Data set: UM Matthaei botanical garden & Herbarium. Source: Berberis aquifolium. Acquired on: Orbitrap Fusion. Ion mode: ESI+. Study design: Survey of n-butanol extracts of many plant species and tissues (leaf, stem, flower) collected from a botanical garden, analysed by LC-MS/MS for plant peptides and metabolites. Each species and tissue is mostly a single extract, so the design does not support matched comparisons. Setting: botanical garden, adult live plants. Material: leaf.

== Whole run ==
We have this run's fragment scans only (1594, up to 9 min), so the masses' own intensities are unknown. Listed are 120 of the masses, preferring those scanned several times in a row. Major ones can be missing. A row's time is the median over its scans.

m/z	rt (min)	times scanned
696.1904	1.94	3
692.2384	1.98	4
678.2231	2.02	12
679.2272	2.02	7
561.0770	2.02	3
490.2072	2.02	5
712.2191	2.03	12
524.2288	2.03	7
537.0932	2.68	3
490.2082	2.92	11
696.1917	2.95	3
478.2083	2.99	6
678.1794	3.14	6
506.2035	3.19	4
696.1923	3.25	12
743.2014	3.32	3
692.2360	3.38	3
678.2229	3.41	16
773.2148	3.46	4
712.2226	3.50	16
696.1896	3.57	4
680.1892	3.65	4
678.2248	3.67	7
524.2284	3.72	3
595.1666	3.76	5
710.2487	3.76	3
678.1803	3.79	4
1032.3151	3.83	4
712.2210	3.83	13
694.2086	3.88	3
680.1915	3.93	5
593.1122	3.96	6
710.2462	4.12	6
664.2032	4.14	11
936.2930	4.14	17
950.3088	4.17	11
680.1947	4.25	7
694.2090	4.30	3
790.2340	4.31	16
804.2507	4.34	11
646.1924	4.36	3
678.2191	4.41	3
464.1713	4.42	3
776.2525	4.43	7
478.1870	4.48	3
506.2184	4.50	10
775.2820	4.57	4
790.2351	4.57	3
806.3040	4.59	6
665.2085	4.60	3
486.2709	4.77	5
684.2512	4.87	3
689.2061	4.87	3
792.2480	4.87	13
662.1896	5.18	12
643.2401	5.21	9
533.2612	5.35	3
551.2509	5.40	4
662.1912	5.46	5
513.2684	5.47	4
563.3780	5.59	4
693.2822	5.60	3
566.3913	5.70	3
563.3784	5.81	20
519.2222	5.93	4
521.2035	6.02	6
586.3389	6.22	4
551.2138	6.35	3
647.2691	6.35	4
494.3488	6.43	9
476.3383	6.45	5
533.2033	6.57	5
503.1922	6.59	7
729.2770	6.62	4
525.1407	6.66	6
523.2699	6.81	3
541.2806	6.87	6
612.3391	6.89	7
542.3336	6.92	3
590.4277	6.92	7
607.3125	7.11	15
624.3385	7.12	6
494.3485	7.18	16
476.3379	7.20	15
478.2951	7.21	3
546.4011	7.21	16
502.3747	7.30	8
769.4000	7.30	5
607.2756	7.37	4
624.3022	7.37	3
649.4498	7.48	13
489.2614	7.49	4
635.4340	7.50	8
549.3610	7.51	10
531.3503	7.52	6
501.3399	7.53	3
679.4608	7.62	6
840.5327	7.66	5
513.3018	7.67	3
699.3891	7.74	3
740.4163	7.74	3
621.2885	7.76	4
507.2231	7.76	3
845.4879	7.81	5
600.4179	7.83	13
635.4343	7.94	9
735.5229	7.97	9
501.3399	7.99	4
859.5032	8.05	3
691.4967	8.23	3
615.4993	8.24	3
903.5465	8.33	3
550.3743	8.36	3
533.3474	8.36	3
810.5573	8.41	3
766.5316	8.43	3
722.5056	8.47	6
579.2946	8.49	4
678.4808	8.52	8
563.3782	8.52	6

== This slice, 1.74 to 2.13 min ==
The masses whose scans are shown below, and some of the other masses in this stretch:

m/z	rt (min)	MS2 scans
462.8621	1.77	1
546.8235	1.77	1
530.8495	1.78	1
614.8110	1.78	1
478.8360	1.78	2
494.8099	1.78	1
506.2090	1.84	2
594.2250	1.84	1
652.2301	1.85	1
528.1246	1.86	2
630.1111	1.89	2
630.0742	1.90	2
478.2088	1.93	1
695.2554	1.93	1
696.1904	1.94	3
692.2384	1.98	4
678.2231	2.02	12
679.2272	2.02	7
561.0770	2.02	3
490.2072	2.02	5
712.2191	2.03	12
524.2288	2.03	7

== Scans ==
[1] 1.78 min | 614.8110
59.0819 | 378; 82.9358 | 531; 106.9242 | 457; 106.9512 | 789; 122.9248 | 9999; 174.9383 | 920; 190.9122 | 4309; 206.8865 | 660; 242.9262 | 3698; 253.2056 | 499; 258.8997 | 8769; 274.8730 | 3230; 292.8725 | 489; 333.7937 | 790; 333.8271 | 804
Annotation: Reads as inorganic or metal-containing ion. Confidence 0.80.

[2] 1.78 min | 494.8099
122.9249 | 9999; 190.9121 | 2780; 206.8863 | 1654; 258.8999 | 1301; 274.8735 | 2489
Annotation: Reads as inorganic or metal-containing ion. Confidence 0.80.

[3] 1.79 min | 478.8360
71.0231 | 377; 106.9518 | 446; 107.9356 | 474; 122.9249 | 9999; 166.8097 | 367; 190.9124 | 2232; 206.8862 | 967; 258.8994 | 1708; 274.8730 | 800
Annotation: Reads as inorganic or metal-containing ion. Confidence 0.80.

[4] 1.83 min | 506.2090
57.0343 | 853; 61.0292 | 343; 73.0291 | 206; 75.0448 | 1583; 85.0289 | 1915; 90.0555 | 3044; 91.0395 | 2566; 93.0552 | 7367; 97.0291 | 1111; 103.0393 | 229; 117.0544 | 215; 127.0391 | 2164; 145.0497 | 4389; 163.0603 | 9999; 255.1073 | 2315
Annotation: Ion formula probably C18H36NO15+. Confidence 0.83.
Peaks: m/z 57.0343 C3H5O+; m/z 75.0448 C3H7O2+; m/z 85.0289 C4H5O2+; m/z 91.0395 C3H7O3+; m/z 93.0552 C3H9O3+; m/z 97.0291 C5H5O2+; m/z 127.0391 C6H7O3+; m/z 145.0497 C6H9O4+; m/z 163.0603 C6H11O5+; m/z 255.1073 C9H19O8+

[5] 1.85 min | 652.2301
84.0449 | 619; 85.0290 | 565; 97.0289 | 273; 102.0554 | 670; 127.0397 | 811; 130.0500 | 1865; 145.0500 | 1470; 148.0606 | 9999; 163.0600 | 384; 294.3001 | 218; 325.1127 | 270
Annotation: Formula candidates: C23H42NO20+ 0.68. Under C23H42NO20+: assigned ions: 148.0606 C5H10NO4+, 145.0500 C6H9O4+, 130.0500 C5H8NO3+, 127.0397 C6H7O3+, 102.0554 C4H8NO2+, 85.0290 C4H5O2+, 84.0449 C4H6NO+.

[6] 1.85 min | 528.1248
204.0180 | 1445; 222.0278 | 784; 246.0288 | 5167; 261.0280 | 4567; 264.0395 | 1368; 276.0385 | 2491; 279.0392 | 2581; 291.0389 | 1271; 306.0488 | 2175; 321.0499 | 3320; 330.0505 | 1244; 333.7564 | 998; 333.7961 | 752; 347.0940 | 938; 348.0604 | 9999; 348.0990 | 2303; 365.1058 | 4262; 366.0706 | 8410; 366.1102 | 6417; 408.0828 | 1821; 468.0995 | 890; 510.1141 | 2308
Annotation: Precursor loses H2O to 510.1141, C6H12O6 to 348.0604, C12H20O10 to 204.0180.

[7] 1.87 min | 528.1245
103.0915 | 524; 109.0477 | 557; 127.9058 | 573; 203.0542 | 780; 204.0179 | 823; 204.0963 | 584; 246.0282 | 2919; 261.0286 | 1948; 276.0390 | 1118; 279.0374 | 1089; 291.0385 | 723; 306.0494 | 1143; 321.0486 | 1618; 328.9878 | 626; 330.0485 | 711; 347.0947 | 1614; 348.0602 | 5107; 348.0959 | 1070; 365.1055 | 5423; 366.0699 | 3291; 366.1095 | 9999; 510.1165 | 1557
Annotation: Ion C23H17F3N7O5+; neutral C23H16F3N7O5, RDBE 18; structure open.
Peaks: m/z 276.0390 C13H5F3N3O+; m/z 510.1165 C23H15F3N7O4+

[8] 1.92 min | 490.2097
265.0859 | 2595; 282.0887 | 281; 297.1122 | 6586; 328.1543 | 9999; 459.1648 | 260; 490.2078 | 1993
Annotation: Likely formula C25H31NO9 ([M+H]+, ion C25H32NO9+). Confidence 0.99.
Peaks: m/z 265.0859 C17H13O3+; m/z 297.1122 C18H17O4+; m/z 328.1543 C19H22NO4+; m/z 490.2078 C25H32NO9+ precursor

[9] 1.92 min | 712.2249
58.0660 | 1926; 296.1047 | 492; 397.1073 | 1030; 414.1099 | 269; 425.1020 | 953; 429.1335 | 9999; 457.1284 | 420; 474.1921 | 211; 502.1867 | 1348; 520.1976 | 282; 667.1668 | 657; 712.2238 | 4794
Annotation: Ion formula probably C26H43NNaO20+. Another ion of the same compound would help confirm this.

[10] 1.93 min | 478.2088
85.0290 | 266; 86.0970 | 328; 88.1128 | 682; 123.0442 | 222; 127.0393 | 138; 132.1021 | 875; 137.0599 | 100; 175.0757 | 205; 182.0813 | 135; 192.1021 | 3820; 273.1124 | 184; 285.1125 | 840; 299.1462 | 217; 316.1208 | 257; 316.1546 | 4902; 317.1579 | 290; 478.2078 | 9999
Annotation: Tentatively COc1cc2c(cc1OC1OC(CO)C(O)C(O)C1O)C(Cc1ccc(O)c(O)c1)N(C)CC2 or a related isomer (C24H31NO9, [M+H]+). Confidence 0.52.
Possible structures for C24H31NO9 [M+H]+ (probability): COc1cc2c(cc1OC1OC(CO)C(O)C(O)C1O)C(Cc1ccc(O)c(O)c1)N(C)CC2: 7%; COc1cc2c(cc1O)C(Cc1ccc(OC3OC(CO)C(O)C(O)C3O)c(O)c1)N(C)CC2 (in silico): 5%; COc1cc2c(cc1O)CCN(C)C2Cc1ccc(OC2OC(CO)C(O)C(O)C2O)c(O)c1 (in silico): 4%; COc1cc2c(cc1O)C(Cc1ccc(O)c(OC3OC(CO)C(O)C(O)C3O)c1)N(C)CC2 (in silico): 3%; other: 81%
Peaks: m/z 85.0290 C4H5O2+; m/z 86.0970 C5H12N+; m/z 88.1128 C5H14N+; m/z 123.0442 C7H7O2+; m/z 132.1021 C6H14NO2+; m/z 175.0757 C11H11O2+; m/z 192.1021 C11H14NO2+; m/z 285.1125 C17H17O4+; m/z 316.1546 C18H22NO4+; m/z 478.2078 C24H32NO9+ precursor

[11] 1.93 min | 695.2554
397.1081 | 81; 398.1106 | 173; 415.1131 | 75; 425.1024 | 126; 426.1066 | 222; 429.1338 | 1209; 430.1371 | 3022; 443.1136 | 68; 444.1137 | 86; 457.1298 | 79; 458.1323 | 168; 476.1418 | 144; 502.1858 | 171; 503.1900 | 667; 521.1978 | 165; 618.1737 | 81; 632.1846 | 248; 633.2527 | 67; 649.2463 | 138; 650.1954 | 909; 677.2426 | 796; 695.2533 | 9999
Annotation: Level 4: C32H37F3N4O10 | [M+H]+.
Peaks: m/z 426.1066 C22H15F3N3O3+; m/z 430.1371 C22H19F3N3O3+; m/z 458.1323 C23H19F3N3O4+; m/z 476.1418 C23H21F3N3O5+; m/z 632.1846 C30H29F3N3O9+; m/z 649.2463 C31H36F3N4O8+; m/z 650.1954 C30H31F3N3O10+; m/z 677.2426 C32H36F3N4O9+; m/z 695.2533 C32H38F3N4O10+ precursor

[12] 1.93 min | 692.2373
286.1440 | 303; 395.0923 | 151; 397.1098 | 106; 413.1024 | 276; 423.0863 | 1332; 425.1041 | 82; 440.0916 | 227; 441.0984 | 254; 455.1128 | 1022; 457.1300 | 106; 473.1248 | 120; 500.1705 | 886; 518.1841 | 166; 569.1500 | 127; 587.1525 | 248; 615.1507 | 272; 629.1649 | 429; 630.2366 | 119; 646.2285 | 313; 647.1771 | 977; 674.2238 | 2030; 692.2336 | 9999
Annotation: Formula candidates: C36H38NO13+ 0.51. If right, neutral C36H37NO13, [M+H]+. Under C36H38NO13+: fragments: 674.2238 C36H36NO12+, 647.1771 C34H31O13+, 646.2285 C35H36NO11+, 630.2366 C35H36NO10+, 629.1649 C34H29O12+, 615.1507 C33H27O12+, 518.1841 C29H28NO8+, 500.1705 C29H26NO7+, 473.1248 C27H21O8+, 457.1300 C27H21O7+, 455.1128 C27H19O7+, 441.0984 C26H17O7+, 425.1041 C26H17O6+, 423.0863 C26H15O6+, 413.1024 C25H17O6+, 397.1098 C25H17O5+, 395.0923 C25H15O5+, 286.1440 C17H20NO3+.

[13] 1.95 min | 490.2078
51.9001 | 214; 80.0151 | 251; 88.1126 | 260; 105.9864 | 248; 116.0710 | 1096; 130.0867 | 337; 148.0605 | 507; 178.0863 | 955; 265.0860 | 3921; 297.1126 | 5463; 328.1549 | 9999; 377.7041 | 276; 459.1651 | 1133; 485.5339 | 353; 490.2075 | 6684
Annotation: Likely formula C25H31NO9 ([M+H]+, ion C25H32NO9+). Confidence 0.98.
Peaks: m/z 116.0710 C5H10NO2+; m/z 148.0605 C5H10NO4+; m/z 178.0863 C10H12NO2+; m/z 265.0860 C17H13O3+; m/z 297.1126 C18H17O4+; m/z 328.1549 C19H22NO4+; m/z 459.1651 C24H27O9+; m/z 490.2075 C25H32NO9+ precursor

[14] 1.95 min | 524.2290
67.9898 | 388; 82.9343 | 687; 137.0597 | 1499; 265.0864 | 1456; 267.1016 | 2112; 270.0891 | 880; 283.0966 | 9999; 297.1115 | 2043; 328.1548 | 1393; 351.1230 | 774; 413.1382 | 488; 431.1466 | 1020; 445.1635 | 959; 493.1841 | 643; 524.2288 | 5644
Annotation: Likely formula C29H33NO8 ([M+H]+, ion C29H34NO8+). Confidence 0.97.
Peaks: m/z 137.0597 C8H9O2+; m/z 265.0864 C17H13O3+; m/z 267.1016 C17H15O3+; m/z 283.0966 C17H15O4+; m/z 297.1115 C18H17O4+; m/z 328.1548 C19H22NO4+; m/z 351.1230 C21H19O5+; m/z 413.1382 C26H21O5+; m/z 445.1635 C27H25O6+; m/z 493.1841 C28H29O8+; m/z 524.2288 C29H34NO8+ precursor

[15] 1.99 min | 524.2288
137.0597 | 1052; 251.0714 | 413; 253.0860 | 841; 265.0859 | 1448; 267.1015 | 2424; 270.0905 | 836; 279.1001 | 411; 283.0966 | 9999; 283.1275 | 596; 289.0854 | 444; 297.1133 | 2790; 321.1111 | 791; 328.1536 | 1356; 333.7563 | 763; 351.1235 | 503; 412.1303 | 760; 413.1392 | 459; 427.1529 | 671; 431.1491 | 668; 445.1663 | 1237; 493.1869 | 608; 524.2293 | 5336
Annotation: Likely formula C29H33NO8 ([M+H]+, ion C29H34NO8+). Confidence 0.96.
Peaks: m/z 137.0597 C8H9O2+; m/z 251.0714 C16H11O3+; m/z 253.0860 C16H13O3+; m/z 265.0859 C17H13O3+; m/z 267.1015 C17H15O3+; m/z 270.0905 C19H12NO+; m/z 283.0966 C17H15O4+; m/z 289.0854 C19H13O3+; m/z 297.1133 C18H17O4+; m/z 321.1111 C20H17O4+; m/z 328.1536 C19H22NO4+; m/z 351.1235 C21H19O5+; m/z 413.1392 C26H21O5+; m/z 427.1529 C27H23O5+; m/z 431.1491 C26H23O6+; m/z 445.1663 C27H25O6+; m/z 493.1869 C28H29O8+; m/z 524.2293 C29H34NO8+ precursor

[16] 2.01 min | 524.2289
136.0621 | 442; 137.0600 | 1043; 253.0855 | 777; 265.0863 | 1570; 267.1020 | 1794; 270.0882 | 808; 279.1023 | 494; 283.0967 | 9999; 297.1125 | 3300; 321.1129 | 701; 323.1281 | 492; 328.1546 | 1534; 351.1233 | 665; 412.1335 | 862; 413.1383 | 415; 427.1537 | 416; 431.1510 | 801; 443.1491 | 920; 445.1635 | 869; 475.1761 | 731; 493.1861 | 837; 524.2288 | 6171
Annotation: Likely formula C29H33NO8 ([M+H]+, ion C29H34NO8+). Confidence 0.95.
Peaks: m/z 137.0600 C8H9O2+; m/z 253.0855 C16H13O3+; m/z 265.0863 C17H13O3+; m/z 267.1020 C17H15O3+; m/z 279.1023 C18H15O3+; m/z 283.0967 C17H15O4+; m/z 297.1125 C18H17O4+; m/z 321.1129 C20H17O4+; m/z 323.1281 C20H19O4+; m/z 328.1546 C19H22NO4+; m/z 351.1233 C21H19O5+; m/z 427.1537 C27H23O5+; m/z 431.1510 C26H23O6+; m/z 443.1491 C27H23O6+; m/z 445.1635 C27H25O6+; m/z 475.1761 C28H27O7+; m/z 493.1861 C28H29O8+; m/z 524.2288 C29H34NO8+ precursor

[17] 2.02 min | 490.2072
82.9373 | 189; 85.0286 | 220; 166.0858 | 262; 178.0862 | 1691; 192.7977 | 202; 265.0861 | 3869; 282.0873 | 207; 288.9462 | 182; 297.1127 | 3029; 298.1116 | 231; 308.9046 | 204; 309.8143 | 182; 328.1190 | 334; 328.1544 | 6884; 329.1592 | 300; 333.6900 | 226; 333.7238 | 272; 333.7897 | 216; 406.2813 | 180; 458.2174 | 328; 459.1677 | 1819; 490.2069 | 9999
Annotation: Likely formula C25H31NO9 ([M+H]+, ion C25H32NO9+). Confidence 0.97.
Peaks: m/z 178.0862 C10H12NO2+; m/z 265.0861 C17H13O3+; m/z 297.1127 C18H17O4+; m/z 328.1190 C18H18NO5+; m/z 328.1544 C19H22NO4+; m/z 459.1677 C24H27O9+; m/z 490.2069 C25H32NO9+ precursor

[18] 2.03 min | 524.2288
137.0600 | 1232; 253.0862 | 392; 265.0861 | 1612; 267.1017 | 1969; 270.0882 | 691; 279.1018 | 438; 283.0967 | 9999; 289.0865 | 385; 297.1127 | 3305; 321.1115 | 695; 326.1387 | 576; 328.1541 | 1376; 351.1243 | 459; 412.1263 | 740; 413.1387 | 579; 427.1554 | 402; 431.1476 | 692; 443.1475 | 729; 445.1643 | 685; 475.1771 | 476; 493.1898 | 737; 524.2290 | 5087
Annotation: Likely formula C29H33NO8 ([M+H]+, ion C29H34NO8+). Confidence 0.95.
Peaks: m/z 137.0600 C8H9O2+; m/z 265.0861 C17H13O3+; m/z 267.1017 C17H15O3+; m/z 279.1018 C18H15O3+; m/z 283.0967 C17H15O4+; m/z 297.1127 C18H17O4+; m/z 321.1115 C20H17O4+; m/z 326.1387 C19H20NO4+; m/z 328.1541 C19H22NO4+; m/z 351.1243 C21H19O5+; m/z 413.1387 C26H21O5+; m/z 427.1554 C27H23O5+; m/z 431.1476 C26H23O6+; m/z 443.1475 C27H23O6+; m/z 445.1643 C27H25O6+; m/z 475.1771 C28H27O7+; m/z 524.2290 C29H34NO8+ precursor

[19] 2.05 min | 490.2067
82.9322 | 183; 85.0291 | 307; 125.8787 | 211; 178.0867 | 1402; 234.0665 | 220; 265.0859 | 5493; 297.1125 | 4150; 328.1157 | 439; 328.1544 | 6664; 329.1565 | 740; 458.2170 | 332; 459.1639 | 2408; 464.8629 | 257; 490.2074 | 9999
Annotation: Likely formula C25H31NO9 ([M+H]+, ion C25H32NO9+). Confidence 0.97.
Peaks: m/z 85.0291 C4H5O2+; m/z 178.0867 C10H12NO2+; m/z 265.0859 C17H13O3+; m/z 297.1125 C18H17O4+; m/z 328.1544 C19H22NO4+; m/z 459.1639 C24H27O9+; m/z 490.2074 C25H32NO9+ precursor

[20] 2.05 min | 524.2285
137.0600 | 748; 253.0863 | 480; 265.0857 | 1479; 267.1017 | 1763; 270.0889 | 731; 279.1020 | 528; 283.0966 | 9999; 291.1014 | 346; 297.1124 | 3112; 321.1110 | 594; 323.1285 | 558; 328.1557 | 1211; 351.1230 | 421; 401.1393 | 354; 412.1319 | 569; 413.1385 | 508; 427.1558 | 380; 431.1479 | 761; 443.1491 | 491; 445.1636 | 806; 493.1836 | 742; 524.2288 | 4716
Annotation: Likely formula C29H33NO8 ([M+H]+, ion C29H34NO8+). Confidence 0.96.
Peaks: m/z 137.0600 C8H9O2+; m/z 253.0863 C16H13O3+; m/z 265.0857 C17H13O3+; m/z 267.1017 C17H15O3+; m/z 279.1020 C18H15O3+; m/z 283.0966 C17H15O4+; m/z 297.1124 C18H17O4+; m/z 321.1110 C20H17O4+; m/z 323.1285 C20H19O4+; m/z 328.1557 C19H22NO4+; m/z 351.1230 C21H19O5+; m/z 413.1385 C26H21O5+; m/z 431.1479 C26H23O6+; m/z 443.1491 C27H23O6+; m/z 445.1636 C27H25O6+; m/z 524.2288 C29H34NO8+ precursor

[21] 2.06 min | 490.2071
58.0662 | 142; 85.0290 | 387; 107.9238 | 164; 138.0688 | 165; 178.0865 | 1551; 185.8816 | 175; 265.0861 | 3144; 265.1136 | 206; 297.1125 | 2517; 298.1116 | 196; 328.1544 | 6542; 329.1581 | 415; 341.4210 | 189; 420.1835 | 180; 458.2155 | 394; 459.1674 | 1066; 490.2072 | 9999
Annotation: Likely formula C25H31NO9 ([M+H]+, ion C25H32NO9+). Confidence 0.97.
Peaks: m/z 85.0290 C4H5O2+; m/z 178.0865 C10H12NO2+; m/z 265.0861 C17H13O3+; m/z 297.1125 C18H17O4+; m/z 328.1544 C19H22NO4+; m/z 459.1674 C24H27O9+; m/z 490.2072 C25H32NO9+ precursor

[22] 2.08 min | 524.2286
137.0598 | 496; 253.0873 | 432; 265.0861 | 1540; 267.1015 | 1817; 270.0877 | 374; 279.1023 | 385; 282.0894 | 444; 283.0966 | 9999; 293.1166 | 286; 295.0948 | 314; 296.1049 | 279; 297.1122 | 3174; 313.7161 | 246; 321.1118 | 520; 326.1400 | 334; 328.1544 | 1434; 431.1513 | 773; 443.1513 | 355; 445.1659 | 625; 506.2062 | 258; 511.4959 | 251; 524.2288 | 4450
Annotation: Likely formula C29H33NO8 ([M+H]+, ion C29H34NO8+). Confidence 0.96.
Peaks: m/z 137.0598 C8H9O2+; m/z 253.0873 C16H13O3+; m/z 265.0861 C17H13O3+; m/z 267.1015 C17H15O3+; m/z 283.0966 C17H15O4+; m/z 297.1122 C18H17O4+; m/z 321.1118 C20H17O4+; m/z 328.1544 C19H22NO4+; m/z 431.1513 C26H23O6+; m/z 445.1659 C27H25O6+; m/z 524.2288 C29H34NO8+ precursor

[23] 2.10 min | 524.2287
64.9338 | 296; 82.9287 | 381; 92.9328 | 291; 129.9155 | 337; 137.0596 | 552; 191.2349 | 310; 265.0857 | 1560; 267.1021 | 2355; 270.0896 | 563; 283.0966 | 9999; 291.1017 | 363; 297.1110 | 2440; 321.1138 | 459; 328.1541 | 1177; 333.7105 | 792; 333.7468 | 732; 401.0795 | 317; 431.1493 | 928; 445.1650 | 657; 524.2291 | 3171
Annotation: Likely formula C29H33NO8 ([M+H]+, ion C29H34NO8+). Confidence 0.95.
Peaks: m/z 137.0596 C8H9O2+; m/z 265.0857 C17H13O3+; m/z 267.1021 C17H15O3+; m/z 283.0966 C17H15O4+; m/z 321.1138 C20H17O4+; m/z 328.1541 C19H22NO4+; m/z 431.1493 C26H23O6+; m/z 445.1650 C27H25O6+; m/z 524.2291 C29H34NO8+ precursor

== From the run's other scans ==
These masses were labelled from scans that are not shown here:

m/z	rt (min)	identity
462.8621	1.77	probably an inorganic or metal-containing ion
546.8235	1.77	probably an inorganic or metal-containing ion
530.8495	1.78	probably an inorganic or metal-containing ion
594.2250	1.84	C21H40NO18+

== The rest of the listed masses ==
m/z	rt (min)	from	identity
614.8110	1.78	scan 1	probably an inorganic or metal-containing ion
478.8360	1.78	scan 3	probably an inorganic or metal-containing ion
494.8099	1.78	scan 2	probably an inorganic or metal-containing ion
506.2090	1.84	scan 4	tentatively C18H36NO15+
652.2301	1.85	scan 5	unknown
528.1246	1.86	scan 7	C23H17F3N7O5+
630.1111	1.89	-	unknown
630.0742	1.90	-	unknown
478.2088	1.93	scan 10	tentatively COc1cc2c(cc1OC1OC(CO)C(O)C(O)C1O)C(Cc1ccc(O)c(O)c1)N(C)CC2 or an isomer, C24H31NO9 [M+H]+
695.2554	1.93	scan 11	probably C32H37F3N4O10 [M+H]+
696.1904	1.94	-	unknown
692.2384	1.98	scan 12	unknown
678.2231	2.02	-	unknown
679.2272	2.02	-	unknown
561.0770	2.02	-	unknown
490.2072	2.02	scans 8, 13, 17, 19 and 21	probably C25H31NO9 [M+H]+
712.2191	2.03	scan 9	tentatively C26H43NNaO20+
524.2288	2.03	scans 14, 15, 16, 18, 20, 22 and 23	probably C29H33NO8 [M+H]+